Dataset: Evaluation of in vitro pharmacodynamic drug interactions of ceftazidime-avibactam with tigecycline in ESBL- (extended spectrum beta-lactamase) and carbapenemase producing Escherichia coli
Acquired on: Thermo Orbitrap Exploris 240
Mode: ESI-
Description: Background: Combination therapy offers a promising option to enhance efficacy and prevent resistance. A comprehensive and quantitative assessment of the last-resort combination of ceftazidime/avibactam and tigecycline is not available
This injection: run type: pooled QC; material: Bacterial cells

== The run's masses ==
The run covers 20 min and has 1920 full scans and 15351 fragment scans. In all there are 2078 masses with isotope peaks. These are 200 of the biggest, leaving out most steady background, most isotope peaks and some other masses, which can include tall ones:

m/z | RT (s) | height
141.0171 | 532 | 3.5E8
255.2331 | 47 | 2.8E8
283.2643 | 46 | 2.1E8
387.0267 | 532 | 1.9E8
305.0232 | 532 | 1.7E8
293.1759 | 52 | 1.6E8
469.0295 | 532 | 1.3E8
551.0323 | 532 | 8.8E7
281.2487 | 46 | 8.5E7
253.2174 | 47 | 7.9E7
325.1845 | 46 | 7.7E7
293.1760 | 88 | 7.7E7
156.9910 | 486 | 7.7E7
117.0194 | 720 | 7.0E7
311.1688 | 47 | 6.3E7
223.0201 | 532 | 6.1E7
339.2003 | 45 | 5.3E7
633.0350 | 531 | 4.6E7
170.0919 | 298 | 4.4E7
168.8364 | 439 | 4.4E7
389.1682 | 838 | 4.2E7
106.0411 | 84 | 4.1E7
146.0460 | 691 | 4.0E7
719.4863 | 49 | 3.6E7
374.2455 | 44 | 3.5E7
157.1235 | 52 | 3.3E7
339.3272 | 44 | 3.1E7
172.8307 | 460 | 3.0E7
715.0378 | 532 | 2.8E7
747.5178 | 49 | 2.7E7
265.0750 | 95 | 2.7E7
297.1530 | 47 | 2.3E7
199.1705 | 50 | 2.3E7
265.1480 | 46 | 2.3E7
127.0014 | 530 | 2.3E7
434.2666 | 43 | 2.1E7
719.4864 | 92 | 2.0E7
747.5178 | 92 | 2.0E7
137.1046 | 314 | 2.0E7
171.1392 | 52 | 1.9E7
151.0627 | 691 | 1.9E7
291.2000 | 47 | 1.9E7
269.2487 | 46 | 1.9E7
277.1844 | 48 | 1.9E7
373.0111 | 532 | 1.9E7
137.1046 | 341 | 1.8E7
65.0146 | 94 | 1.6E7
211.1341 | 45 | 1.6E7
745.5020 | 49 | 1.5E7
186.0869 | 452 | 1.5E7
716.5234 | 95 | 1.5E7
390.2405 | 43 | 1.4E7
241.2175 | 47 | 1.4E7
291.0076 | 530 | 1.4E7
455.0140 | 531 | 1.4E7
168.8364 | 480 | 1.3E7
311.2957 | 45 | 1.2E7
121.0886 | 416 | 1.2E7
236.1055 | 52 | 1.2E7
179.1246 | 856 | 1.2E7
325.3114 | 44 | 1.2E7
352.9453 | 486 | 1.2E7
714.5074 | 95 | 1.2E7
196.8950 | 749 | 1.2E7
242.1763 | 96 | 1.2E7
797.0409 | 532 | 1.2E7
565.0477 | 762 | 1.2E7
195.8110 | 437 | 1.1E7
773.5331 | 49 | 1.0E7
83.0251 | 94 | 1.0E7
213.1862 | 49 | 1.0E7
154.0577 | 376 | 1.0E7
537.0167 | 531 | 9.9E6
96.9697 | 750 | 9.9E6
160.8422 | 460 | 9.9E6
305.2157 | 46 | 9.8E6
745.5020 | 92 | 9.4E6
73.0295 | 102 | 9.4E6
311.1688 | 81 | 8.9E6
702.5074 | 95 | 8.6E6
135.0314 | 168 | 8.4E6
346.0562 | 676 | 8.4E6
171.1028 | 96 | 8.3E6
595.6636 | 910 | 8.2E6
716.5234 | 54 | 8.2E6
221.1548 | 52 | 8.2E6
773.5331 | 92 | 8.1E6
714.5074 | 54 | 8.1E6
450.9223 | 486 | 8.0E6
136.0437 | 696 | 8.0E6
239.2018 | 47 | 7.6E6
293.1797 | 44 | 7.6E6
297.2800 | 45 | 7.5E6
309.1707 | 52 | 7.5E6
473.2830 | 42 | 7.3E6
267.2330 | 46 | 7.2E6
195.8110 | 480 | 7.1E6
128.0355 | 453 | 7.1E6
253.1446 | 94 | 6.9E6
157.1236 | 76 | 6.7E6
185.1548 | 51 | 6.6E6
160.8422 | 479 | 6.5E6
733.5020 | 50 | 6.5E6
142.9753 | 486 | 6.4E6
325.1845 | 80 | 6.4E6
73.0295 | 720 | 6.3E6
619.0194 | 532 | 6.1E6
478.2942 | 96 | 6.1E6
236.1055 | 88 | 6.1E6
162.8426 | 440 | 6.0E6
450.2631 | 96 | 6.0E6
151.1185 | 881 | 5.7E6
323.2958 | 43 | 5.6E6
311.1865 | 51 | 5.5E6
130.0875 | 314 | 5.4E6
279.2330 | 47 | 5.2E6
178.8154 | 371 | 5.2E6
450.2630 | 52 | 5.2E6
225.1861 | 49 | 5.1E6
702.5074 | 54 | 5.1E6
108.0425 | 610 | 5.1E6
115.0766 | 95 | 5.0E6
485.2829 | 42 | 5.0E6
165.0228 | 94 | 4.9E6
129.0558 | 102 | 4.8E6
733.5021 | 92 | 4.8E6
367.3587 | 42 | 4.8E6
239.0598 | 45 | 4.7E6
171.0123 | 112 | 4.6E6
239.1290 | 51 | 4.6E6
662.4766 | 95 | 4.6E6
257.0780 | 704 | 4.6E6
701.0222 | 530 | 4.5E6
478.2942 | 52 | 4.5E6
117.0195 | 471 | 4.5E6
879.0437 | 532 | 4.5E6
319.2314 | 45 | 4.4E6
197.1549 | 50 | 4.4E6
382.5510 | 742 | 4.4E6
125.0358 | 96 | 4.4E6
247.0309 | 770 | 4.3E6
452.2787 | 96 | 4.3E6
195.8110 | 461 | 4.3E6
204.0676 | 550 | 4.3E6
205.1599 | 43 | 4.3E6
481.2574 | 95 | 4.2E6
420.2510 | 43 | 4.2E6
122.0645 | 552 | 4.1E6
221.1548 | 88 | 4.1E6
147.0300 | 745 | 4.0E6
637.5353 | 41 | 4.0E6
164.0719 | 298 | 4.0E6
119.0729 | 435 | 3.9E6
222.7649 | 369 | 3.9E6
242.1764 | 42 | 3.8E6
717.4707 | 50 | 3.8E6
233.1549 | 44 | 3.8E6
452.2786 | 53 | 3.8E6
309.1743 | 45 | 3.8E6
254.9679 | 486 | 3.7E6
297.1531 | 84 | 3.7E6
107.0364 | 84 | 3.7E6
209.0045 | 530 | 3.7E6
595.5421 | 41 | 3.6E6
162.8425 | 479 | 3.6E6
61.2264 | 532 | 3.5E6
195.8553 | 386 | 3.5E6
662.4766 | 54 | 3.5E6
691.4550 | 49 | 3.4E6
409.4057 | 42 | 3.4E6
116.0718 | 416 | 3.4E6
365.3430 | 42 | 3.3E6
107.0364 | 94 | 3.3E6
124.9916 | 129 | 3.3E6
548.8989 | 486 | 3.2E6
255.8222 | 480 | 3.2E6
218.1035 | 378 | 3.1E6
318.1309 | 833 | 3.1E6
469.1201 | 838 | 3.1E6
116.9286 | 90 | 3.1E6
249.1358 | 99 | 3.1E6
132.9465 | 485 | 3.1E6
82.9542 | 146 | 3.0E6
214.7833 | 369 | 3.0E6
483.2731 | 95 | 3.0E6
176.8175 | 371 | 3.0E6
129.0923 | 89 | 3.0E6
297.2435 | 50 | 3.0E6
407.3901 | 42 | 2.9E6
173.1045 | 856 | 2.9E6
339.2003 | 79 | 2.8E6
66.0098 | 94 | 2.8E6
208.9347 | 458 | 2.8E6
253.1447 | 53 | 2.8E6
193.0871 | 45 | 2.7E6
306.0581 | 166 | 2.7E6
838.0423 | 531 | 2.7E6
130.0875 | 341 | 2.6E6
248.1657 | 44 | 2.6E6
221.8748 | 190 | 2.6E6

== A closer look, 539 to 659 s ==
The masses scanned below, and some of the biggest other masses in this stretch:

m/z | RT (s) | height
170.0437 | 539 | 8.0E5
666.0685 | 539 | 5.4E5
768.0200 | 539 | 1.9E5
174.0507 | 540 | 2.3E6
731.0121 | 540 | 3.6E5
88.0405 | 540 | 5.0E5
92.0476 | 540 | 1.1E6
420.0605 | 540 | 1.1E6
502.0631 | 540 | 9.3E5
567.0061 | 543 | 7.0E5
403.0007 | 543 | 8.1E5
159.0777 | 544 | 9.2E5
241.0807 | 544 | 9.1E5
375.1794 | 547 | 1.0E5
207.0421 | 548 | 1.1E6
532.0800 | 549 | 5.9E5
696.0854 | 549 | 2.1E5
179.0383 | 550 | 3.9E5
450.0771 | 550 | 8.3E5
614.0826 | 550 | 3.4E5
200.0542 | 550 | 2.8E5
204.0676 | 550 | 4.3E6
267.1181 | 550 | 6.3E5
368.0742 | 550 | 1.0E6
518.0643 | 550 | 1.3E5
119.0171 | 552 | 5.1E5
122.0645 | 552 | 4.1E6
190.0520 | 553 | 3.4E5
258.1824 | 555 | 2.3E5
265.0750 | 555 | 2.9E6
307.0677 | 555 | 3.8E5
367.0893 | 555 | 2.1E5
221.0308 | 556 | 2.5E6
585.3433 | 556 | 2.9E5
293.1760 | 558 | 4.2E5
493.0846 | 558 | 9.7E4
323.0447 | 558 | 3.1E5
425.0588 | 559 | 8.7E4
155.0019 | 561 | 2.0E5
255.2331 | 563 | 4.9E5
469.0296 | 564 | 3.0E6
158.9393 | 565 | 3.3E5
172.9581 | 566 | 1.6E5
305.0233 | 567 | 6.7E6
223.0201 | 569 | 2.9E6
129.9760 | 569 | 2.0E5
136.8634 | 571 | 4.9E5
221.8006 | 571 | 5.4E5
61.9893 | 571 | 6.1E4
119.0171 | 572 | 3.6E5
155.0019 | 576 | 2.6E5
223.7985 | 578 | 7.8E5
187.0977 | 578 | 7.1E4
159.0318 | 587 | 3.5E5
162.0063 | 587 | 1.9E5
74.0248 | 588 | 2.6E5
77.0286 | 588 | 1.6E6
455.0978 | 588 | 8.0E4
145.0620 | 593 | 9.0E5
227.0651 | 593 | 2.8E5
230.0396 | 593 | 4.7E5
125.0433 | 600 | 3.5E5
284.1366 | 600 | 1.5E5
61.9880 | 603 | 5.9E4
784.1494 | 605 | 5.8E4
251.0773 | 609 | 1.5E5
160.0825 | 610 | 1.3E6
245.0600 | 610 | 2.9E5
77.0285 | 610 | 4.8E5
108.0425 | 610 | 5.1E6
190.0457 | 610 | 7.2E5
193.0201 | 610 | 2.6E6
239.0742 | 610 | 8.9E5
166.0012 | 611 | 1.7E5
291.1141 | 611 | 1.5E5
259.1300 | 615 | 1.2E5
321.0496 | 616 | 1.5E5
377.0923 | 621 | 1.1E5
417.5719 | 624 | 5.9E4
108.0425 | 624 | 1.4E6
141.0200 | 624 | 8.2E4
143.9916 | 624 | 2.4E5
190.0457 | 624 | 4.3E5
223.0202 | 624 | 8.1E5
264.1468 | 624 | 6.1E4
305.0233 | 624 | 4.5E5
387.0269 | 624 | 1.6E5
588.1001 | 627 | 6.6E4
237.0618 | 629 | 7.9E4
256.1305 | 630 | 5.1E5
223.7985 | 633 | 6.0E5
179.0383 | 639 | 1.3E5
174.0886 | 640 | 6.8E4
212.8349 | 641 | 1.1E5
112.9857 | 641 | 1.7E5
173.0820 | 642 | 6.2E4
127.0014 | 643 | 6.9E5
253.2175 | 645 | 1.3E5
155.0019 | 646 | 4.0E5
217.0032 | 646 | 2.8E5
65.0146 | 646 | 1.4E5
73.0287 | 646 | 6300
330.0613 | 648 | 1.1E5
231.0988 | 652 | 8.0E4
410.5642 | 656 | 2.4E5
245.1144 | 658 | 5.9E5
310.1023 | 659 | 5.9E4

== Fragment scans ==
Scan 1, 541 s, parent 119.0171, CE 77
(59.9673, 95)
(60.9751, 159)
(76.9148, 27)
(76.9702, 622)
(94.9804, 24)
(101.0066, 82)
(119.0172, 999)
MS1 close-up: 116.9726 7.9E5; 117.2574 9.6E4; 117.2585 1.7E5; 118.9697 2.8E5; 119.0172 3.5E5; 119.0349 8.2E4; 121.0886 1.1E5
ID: Best ion formula, uncertain: C4H7O2S-. Estimated probability 0.51. Likely class: Sulfonyls. The spectrum may be mixed.
Assigned peaks:
119.0172: C4H7O2S- precursor
101.0066: C4H5OS- loss of H2O
76.9702: CHO2S- loss of C3H6
60.9751: CHOS- loss of C3H6O

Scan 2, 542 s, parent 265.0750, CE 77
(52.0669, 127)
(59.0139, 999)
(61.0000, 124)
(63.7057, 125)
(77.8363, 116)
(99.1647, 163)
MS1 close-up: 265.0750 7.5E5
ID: The ion is C10H17O6S-. This scan alone may not settle the call. Estimated probability 0.91.
Assigned peaks:
59.0139: C2H3O2-

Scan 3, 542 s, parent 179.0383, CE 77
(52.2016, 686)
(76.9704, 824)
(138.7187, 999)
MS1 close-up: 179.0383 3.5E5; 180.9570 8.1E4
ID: Best ion formula, uncertain: C6H11O4S-. Another ion of the same compound would help confirm this.

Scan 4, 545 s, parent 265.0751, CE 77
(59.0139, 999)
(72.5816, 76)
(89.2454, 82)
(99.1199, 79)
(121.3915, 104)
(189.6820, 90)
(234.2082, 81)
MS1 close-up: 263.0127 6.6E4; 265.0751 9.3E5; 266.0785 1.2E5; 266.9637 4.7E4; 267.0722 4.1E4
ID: The ion is C10H17O6S-. This scan alone may not settle the call. Estimated probability 0.91.
Assigned peaks:
59.0139: C2H3O2-

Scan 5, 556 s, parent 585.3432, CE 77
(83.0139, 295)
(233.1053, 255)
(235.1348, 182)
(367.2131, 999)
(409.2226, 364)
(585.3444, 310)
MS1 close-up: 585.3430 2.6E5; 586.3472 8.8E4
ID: [M-H]- of C34H50O8; probably Cc1cc(CCC(=O)OCCOCCOCCOC(=O)CCc2cc(C)c(O)c(C(C)(C)C)c2)cc(C(C)(C)C)c1O or a near isomer. Estimated probability 0.86. Likely class: Benzene and substituted derivatives.
Ranked candidates for C34H50O8 [M-H]-:
Cc1cc(CCC(=O)OCCOCCOCCOC(=O)CCc2cc(C)c(O)c(C(C)(C)C)c2)cc(C(C)(C)C)c1O 23%
CCCCc1cc(CCC(=O)OCCOCCOCCOC(=O)CCc2cc(C)c(O)c(CCCC)c2)cc(C)c1O 9%
CCC(C)c1cc(CCC(=O)OCCOCCOCCOC(=O)CCc2cc(C)c(O)c(C(C)CC)c2)cc(C)c1O 6%
other 62%
Assigned peaks:
585.3444: C34H49O8- precursor
409.2226: C22H33O7-
367.2131: C20H31O6-
235.1348: C14H19O3-
83.0139: C4H3O2-

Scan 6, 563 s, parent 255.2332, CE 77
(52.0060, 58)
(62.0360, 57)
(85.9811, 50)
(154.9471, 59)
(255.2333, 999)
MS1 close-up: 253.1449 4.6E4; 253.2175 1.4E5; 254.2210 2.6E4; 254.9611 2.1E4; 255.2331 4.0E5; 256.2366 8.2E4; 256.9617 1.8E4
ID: Best ion formula, uncertain: C16H31O2-.

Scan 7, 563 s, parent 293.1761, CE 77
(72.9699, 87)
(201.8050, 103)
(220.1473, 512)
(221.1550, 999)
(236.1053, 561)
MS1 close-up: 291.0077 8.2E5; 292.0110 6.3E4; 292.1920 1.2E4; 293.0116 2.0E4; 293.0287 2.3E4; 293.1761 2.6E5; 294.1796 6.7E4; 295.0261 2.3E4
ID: Formula candidates: C17H25O4-, score 0.88. If right, neutral C15H22O2, [M+CH3COO]-.

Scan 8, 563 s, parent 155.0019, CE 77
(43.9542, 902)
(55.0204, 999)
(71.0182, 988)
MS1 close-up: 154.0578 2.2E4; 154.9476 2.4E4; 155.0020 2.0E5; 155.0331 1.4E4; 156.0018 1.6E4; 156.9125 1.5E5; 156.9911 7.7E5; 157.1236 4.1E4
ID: Best ion formula, uncertain: C3H7O5S-. This scan alone may not settle the call.

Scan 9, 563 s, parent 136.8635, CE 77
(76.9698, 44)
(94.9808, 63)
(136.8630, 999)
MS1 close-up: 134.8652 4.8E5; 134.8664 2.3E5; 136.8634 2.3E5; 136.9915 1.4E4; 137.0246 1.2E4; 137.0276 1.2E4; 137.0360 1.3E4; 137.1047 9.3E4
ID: Likely inorganic or metal-containing ion. This scan alone may not settle the call. Estimated probability 0.78.

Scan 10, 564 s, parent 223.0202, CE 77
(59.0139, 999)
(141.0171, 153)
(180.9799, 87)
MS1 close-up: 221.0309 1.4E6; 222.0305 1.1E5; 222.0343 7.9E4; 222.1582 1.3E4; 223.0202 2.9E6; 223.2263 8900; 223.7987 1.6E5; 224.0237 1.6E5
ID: Probably not a sample metabolite as such: salt cluster ion, C6H9O6Na2-. Estimated probability 0.97.

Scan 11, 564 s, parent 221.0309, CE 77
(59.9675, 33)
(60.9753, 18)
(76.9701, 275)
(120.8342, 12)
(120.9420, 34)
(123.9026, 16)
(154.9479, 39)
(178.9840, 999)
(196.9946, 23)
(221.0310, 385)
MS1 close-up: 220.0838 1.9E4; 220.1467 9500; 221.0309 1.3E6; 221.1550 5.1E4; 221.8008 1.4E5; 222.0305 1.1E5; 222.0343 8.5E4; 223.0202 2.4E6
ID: Likely inorganic or metal-containing ion. Estimated probability 0.80.

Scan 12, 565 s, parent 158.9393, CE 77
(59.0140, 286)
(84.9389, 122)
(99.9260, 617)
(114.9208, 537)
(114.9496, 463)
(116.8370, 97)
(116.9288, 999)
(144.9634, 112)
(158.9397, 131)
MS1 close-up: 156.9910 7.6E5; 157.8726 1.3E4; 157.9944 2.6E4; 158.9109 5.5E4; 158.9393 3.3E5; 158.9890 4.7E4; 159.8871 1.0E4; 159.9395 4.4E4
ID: Likely inorganic or metal-containing ion. Estimated probability 0.80.

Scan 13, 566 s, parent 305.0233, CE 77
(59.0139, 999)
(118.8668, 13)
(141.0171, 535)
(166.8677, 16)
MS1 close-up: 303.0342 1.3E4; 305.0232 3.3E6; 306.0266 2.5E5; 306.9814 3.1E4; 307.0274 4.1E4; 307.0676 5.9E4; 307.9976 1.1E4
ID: Probably not a sample metabolite as such: salt cluster ion, C8H12O8Na3-. This scan alone may not settle the call. Estimated probability 0.95.

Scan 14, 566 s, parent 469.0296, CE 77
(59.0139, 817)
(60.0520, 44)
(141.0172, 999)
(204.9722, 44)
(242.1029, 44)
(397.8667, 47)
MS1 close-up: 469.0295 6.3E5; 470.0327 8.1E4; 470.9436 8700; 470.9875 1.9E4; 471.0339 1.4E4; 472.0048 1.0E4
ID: Probably not a sample metabolite as such: salt cluster ion, C12H18O12Na5-. This scan alone may not settle the call. Estimated probability 0.71.

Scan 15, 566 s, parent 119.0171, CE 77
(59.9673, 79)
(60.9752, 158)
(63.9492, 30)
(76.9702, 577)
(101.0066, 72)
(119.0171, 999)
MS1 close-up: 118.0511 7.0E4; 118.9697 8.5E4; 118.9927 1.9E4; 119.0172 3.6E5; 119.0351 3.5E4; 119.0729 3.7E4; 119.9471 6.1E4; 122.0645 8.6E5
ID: Best ion formula, uncertain: C4H7O2S-. Estimated probability 0.51.
Assigned peaks:
119.0171: C4H7O2S- precursor
101.0066: C4H5OS- loss of H2O
76.9702: CHO2S- loss of C3H6
60.9752: CHOS- loss of C3H6O

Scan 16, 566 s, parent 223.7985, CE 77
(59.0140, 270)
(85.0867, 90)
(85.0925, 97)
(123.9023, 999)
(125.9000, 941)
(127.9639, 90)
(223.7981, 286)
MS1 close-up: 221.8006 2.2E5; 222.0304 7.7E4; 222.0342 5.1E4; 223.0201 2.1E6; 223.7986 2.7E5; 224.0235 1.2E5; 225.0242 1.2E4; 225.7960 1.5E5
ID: Likely inorganic or metal-containing ion. This scan alone may not settle the call. Estimated probability 0.78.

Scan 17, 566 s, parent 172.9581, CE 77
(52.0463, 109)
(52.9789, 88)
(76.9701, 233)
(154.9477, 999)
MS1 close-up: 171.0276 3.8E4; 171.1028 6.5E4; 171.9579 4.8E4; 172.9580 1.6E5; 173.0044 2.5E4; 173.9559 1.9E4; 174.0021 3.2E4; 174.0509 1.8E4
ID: Best ion formula, uncertain: C2H5O5S2-. This scan alone may not settle the call. Estimated probability 0.84.
Assigned peaks:
154.9477: C2H3O4S2- loss of H2O
76.9701: CHO2S- loss of CH4O3S

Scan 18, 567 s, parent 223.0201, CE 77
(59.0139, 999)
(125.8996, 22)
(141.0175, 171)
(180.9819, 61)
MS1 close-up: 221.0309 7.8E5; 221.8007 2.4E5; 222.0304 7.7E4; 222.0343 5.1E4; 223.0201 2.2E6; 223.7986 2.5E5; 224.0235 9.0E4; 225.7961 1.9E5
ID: Probably not a sample metabolite as such: salt cluster ion, C6H9O6Na2-. Estimated probability 0.97.

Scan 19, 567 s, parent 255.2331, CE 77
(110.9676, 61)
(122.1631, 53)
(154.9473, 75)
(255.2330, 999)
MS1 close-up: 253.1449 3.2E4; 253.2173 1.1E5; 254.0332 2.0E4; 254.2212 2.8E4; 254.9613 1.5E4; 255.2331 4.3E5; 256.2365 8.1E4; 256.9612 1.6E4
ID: Best ion formula, uncertain: C16H31O2-.

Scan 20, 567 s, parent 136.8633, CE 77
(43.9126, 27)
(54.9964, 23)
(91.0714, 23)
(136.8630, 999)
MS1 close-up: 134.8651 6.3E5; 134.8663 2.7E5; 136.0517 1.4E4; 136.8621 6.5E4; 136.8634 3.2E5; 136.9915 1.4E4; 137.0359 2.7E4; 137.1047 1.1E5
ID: Likely inorganic or metal-containing ion. This scan alone may not settle the call. Estimated probability 0.77.

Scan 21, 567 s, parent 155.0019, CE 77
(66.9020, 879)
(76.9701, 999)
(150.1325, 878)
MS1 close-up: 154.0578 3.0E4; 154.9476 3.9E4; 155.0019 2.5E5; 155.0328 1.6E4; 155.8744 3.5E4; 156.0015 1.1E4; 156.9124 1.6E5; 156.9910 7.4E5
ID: Best ion formula, uncertain: C3H7O5S-.

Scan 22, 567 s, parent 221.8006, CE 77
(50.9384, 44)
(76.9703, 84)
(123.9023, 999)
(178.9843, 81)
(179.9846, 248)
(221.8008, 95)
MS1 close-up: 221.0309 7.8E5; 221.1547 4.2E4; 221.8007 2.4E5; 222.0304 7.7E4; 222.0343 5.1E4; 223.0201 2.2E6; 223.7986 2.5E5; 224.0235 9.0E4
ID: Likely inorganic or metal-containing ion. Estimated probability 0.80.

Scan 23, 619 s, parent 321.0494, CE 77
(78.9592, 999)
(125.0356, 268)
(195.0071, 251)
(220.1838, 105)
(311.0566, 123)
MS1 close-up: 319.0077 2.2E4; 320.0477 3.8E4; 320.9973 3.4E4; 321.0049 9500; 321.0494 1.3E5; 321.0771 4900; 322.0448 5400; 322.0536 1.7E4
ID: The ion is C10H14N2O8P-. Estimated probability 1.00. Likely class: Pyrimidine nucleotides.
Assigned peaks:
195.0071: C5H8O6P-
125.0356: C5H5N2O2-
78.9592: O3P-

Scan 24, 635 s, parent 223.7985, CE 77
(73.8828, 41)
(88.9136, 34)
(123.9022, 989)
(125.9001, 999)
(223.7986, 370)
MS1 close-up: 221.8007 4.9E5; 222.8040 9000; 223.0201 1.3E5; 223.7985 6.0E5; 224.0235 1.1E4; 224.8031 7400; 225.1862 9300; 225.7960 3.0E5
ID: Likely inorganic or metal-containing ion. This scan alone may not settle the call. Estimated probability 0.78.

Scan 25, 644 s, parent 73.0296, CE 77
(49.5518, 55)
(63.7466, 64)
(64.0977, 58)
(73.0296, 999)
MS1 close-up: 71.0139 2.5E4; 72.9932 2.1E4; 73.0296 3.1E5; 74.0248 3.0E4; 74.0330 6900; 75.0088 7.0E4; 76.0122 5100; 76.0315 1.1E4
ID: The ion is C3H5O2-. This scan alone may not settle the call.

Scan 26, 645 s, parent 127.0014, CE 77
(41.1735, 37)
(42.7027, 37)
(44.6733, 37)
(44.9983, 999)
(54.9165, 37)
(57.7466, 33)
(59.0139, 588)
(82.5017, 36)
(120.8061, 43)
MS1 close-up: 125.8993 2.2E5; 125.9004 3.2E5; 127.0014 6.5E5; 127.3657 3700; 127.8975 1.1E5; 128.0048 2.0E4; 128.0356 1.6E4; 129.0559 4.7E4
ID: Probably not a sample metabolite as such: salt cluster ion, C3H4O4Na-. This scan alone may not settle the call. Estimated probability 0.95.

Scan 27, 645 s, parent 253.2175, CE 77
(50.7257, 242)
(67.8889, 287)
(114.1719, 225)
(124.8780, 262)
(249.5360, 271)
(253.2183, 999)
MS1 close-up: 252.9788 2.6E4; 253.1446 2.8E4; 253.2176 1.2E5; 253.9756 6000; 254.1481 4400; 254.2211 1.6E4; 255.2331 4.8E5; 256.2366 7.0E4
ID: Best ion formula, uncertain: C16H29O2-. This scan alone may not settle the call. Some main peaks are unassigned, so the spectrum may be mixed.

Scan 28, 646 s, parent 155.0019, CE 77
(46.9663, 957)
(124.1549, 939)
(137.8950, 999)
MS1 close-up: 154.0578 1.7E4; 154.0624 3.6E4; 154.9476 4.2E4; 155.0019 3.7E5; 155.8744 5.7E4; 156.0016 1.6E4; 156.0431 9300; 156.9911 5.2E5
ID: Best ion formula, uncertain: C3H7O5S-. This scan alone may not settle the call.

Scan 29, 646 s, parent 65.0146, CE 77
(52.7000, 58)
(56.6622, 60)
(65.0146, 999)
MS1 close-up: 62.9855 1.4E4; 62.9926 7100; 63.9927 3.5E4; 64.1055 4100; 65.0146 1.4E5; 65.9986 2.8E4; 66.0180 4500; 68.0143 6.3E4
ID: The ion is C3HN2-. This scan alone may not settle the call.

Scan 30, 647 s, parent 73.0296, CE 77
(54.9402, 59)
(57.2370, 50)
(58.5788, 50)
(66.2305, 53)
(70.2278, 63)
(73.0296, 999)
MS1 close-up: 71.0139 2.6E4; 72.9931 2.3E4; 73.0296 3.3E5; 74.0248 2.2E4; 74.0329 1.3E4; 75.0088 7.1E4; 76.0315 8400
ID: The ion is C3H5O2-. This scan alone may not settle the call.

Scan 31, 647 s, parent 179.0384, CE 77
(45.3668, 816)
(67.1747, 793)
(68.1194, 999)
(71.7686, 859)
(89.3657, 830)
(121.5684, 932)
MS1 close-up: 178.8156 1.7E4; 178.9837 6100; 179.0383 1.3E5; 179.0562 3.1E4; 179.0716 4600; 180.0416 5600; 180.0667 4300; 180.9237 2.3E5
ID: Best ion formula, uncertain: C6H11O4S-. This scan alone may not settle the call. Some main peaks are unassigned, so the spectrum may be mixed.

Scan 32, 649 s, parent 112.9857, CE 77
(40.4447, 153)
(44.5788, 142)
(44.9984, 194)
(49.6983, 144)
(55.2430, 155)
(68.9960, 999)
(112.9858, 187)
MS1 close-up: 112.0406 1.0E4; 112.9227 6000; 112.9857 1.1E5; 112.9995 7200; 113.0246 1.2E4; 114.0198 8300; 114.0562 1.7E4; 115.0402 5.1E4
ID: [M-H]- of C2HF3O2; a weak lead is Trifluoroacetic acid, O=C(O)C(F)(F)F or something close to it. Estimated probability 0.52.
Ranked candidates for C2HF3O2 [M-H]-:
Trifluoroacetic acid, O=C(O)C(F)(F)F 49%
other 51%
Assigned peaks:
112.9858: C2F3O2- precursor
68.9960: CF3- loss of CO2

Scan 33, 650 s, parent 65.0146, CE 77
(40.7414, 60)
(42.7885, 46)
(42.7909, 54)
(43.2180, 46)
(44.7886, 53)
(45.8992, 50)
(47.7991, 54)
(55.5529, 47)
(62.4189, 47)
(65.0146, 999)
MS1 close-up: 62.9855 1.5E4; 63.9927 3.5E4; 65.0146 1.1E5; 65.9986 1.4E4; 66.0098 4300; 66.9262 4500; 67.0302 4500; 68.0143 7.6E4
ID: The ion is C3HN2-. This scan alone may not settle the call.

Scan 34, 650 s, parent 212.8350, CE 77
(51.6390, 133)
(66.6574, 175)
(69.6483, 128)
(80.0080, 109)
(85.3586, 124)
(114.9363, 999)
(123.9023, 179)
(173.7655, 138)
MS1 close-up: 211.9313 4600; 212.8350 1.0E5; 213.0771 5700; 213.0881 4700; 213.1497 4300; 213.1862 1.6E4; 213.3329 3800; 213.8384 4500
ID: Likely inorganic or metal-containing ion. This scan alone may not settle the call. Estimated probability 0.78.

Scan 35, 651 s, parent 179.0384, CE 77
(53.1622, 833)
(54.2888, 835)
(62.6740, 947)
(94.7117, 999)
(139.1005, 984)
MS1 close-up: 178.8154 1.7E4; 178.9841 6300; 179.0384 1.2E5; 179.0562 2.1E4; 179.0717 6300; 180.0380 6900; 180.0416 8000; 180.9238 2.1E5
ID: Best ion formula, uncertain: C6H11O4S-. Another ion of the same compound would help confirm this. Some main peaks are unassigned, so the spectrum may be mixed.

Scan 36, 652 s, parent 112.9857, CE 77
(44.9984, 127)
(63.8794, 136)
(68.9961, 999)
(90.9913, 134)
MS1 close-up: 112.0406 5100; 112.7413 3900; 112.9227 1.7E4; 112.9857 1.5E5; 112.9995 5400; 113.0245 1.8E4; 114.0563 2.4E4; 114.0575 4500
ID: Tentatively Trifluoroacetic acid, O=C(O)C(F)(F)F (C2HF3O2, [M-H]-). Estimated probability 0.54.
Ranked candidates for C2HF3O2 [M-H]-:
Trifluoroacetic acid, O=C(O)C(F)(F)F 54%
2,2-difluoro-2-hydroxyacetyl fluoride, O=C(F)C(O)(F)F 11%
3,3,4-trifluorodioxetane, FC1OOC1(F)F 5%
other 30%
Assigned peaks:
68.9961: CF3- loss of CO2

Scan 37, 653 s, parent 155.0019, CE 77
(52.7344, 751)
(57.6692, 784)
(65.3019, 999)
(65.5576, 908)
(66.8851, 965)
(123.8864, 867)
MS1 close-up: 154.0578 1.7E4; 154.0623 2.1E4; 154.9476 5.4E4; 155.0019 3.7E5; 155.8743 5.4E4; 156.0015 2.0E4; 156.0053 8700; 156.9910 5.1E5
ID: The ion is C3H7O5S-. This scan alone may not settle the call. Some main peaks are unassigned, so the spectrum may be mixed.

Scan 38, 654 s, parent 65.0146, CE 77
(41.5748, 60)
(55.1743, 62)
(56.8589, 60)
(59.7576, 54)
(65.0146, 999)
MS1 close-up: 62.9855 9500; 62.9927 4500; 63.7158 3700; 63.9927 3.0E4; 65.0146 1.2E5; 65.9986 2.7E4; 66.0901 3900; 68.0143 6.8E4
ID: The ion is C3HN2-. This scan alone may not settle the call.

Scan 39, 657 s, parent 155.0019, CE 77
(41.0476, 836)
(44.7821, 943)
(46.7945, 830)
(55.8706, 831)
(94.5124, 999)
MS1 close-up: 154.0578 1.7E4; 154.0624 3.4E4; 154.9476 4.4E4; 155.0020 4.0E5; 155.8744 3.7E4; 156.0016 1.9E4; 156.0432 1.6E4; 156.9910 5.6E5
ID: Best ion formula, uncertain: C3H7O5S-. This scan alone may not settle the call. Some main peaks are unassigned, so the spectrum may be mixed.

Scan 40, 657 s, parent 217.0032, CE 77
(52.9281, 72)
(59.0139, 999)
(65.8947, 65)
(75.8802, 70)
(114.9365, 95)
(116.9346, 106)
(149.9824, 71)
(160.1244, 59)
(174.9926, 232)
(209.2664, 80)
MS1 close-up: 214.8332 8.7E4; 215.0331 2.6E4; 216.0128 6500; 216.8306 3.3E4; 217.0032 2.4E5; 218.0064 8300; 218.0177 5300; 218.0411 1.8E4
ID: Mass differences fit C2H2O to 174.9926. Formula candidates: C4H11O6P2-, score 0.28.

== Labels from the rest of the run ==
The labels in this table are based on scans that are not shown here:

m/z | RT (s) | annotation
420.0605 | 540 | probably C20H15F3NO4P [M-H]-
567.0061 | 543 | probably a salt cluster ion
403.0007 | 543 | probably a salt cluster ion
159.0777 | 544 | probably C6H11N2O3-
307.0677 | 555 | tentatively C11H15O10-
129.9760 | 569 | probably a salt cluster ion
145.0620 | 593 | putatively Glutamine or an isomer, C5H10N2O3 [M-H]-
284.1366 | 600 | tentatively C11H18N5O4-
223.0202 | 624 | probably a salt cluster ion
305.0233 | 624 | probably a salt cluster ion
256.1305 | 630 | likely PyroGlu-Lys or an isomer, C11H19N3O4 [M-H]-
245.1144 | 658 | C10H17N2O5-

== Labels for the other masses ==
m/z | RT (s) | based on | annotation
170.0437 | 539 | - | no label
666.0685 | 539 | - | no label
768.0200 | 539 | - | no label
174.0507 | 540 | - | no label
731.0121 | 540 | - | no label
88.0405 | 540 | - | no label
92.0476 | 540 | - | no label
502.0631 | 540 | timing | probably [M-H+CH3COONa]- of the molecule that gives 420.0605 (C20H15F3NO4P)
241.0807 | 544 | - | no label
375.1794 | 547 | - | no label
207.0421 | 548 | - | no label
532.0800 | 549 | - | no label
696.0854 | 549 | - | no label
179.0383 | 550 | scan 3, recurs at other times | tentatively C6H11O4S- (perhaps background, or a peak's tail)
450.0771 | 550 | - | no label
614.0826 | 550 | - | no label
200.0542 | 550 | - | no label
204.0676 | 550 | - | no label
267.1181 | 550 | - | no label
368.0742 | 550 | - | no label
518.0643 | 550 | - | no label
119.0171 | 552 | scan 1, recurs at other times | tentatively C4H7O2S- (the spectrum may be mixed) (perhaps background, or a peak's tail)
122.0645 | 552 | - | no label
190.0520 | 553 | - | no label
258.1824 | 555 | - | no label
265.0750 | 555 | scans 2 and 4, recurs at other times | probably C10H17O6S- (perhaps background, or a peak's tail)
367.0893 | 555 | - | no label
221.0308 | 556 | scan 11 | probably an inorganic or metal-containing ion
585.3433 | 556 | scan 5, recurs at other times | likely Cc1cc(CCC(=O)OCCOCCOCCOC(=O)CCc2cc(C)c(O)c(C(C)(C)C)c2)cc(C(C)(C)C)c1O or an isomer, C34H50O8 [M-H]-, usually a lab contaminant (perhaps background, or a peak's tail)
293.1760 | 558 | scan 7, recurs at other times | no label (perhaps background, or a peak's tail)
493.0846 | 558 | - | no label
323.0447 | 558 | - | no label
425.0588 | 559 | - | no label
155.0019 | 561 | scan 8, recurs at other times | tentatively C3H7O5S- (perhaps background, or a peak's tail)
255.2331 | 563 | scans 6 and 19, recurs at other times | tentatively C16H31O2- (perhaps background, or a peak's tail)
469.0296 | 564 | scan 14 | probably a salt cluster ion
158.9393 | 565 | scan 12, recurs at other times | probably an inorganic or metal-containing ion (perhaps background, or a peak's tail)
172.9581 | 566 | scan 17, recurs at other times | tentatively C2H5O5S2- (perhaps background, or a peak's tail)
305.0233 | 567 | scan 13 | probably a salt cluster ion
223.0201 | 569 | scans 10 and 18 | probably a salt cluster ion
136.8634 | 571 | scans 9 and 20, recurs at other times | probably an inorganic or metal-containing ion (perhaps background, or a peak's tail)
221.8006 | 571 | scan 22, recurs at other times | probably an inorganic or metal-containing ion (perhaps background, or a peak's tail)
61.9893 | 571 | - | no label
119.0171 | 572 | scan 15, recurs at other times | tentatively C4H7O2S- (perhaps background, or a peak's tail)
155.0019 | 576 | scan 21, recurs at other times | tentatively C3H7O5S- (perhaps background, or a peak's tail)
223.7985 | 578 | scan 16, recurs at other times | probably an inorganic or metal-containing ion (perhaps background, or a peak's tail)
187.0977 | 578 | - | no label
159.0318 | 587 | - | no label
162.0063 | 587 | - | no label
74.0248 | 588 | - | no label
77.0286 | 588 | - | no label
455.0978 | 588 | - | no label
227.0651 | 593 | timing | probably [M-H+CH3COONa]- of the molecule that gives 145.0620 (putatively Glutamine or an isomer)
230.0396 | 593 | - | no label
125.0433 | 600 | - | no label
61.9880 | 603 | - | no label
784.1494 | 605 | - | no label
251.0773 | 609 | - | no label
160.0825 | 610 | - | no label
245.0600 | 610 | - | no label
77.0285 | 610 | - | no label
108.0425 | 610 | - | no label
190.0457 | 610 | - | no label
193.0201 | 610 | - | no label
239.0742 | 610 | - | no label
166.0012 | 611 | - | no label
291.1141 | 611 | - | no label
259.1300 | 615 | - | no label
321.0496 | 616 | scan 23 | C10H14N2O8P-
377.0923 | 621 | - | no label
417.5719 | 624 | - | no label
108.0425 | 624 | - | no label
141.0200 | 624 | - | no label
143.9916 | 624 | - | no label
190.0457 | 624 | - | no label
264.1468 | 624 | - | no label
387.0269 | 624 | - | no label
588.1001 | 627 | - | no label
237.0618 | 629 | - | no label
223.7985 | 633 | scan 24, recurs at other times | probably an inorganic or metal-containing ion (perhaps background, or a peak's tail)
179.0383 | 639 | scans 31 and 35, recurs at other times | tentatively C6H11O4S- (the spectrum may be mixed) (perhaps background, or a peak's tail)
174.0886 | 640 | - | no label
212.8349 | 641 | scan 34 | probably an inorganic or metal-containing ion
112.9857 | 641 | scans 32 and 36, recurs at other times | tentatively Trifluoroacetic acid or an isomer, C2HF3O2 [M-H]-, usually a lab contaminant (perhaps background, or a peak's tail)
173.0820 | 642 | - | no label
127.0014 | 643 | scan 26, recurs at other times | probably a salt cluster ion (perhaps background, or a peak's tail)
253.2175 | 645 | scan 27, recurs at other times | tentatively C16H29O2- (the spectrum may be mixed) (perhaps background, or a peak's tail)
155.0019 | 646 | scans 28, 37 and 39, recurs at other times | tentatively C3H7O5S- (perhaps background, or a peak's tail)
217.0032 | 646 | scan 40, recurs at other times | no label (perhaps background, or a peak's tail)
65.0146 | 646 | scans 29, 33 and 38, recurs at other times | probably C3HN2- (perhaps background, or a peak's tail)
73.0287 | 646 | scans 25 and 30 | probably C3H5O2-
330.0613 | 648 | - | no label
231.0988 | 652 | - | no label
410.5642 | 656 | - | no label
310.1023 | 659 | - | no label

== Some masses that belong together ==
- At 540 s, 2 masses probably come from one molecule, C20H15F3NO4P: 420.0605 [M-H]- and 502.0631 [M-H+CH3COONa]-.
- At 593 s, 2 masses probably come from one molecule, putatively Glutamine or an isomer (C5H10N2O3): 145.0620 [M-H]- and 227.0651 [M-H+CH3COONa]-.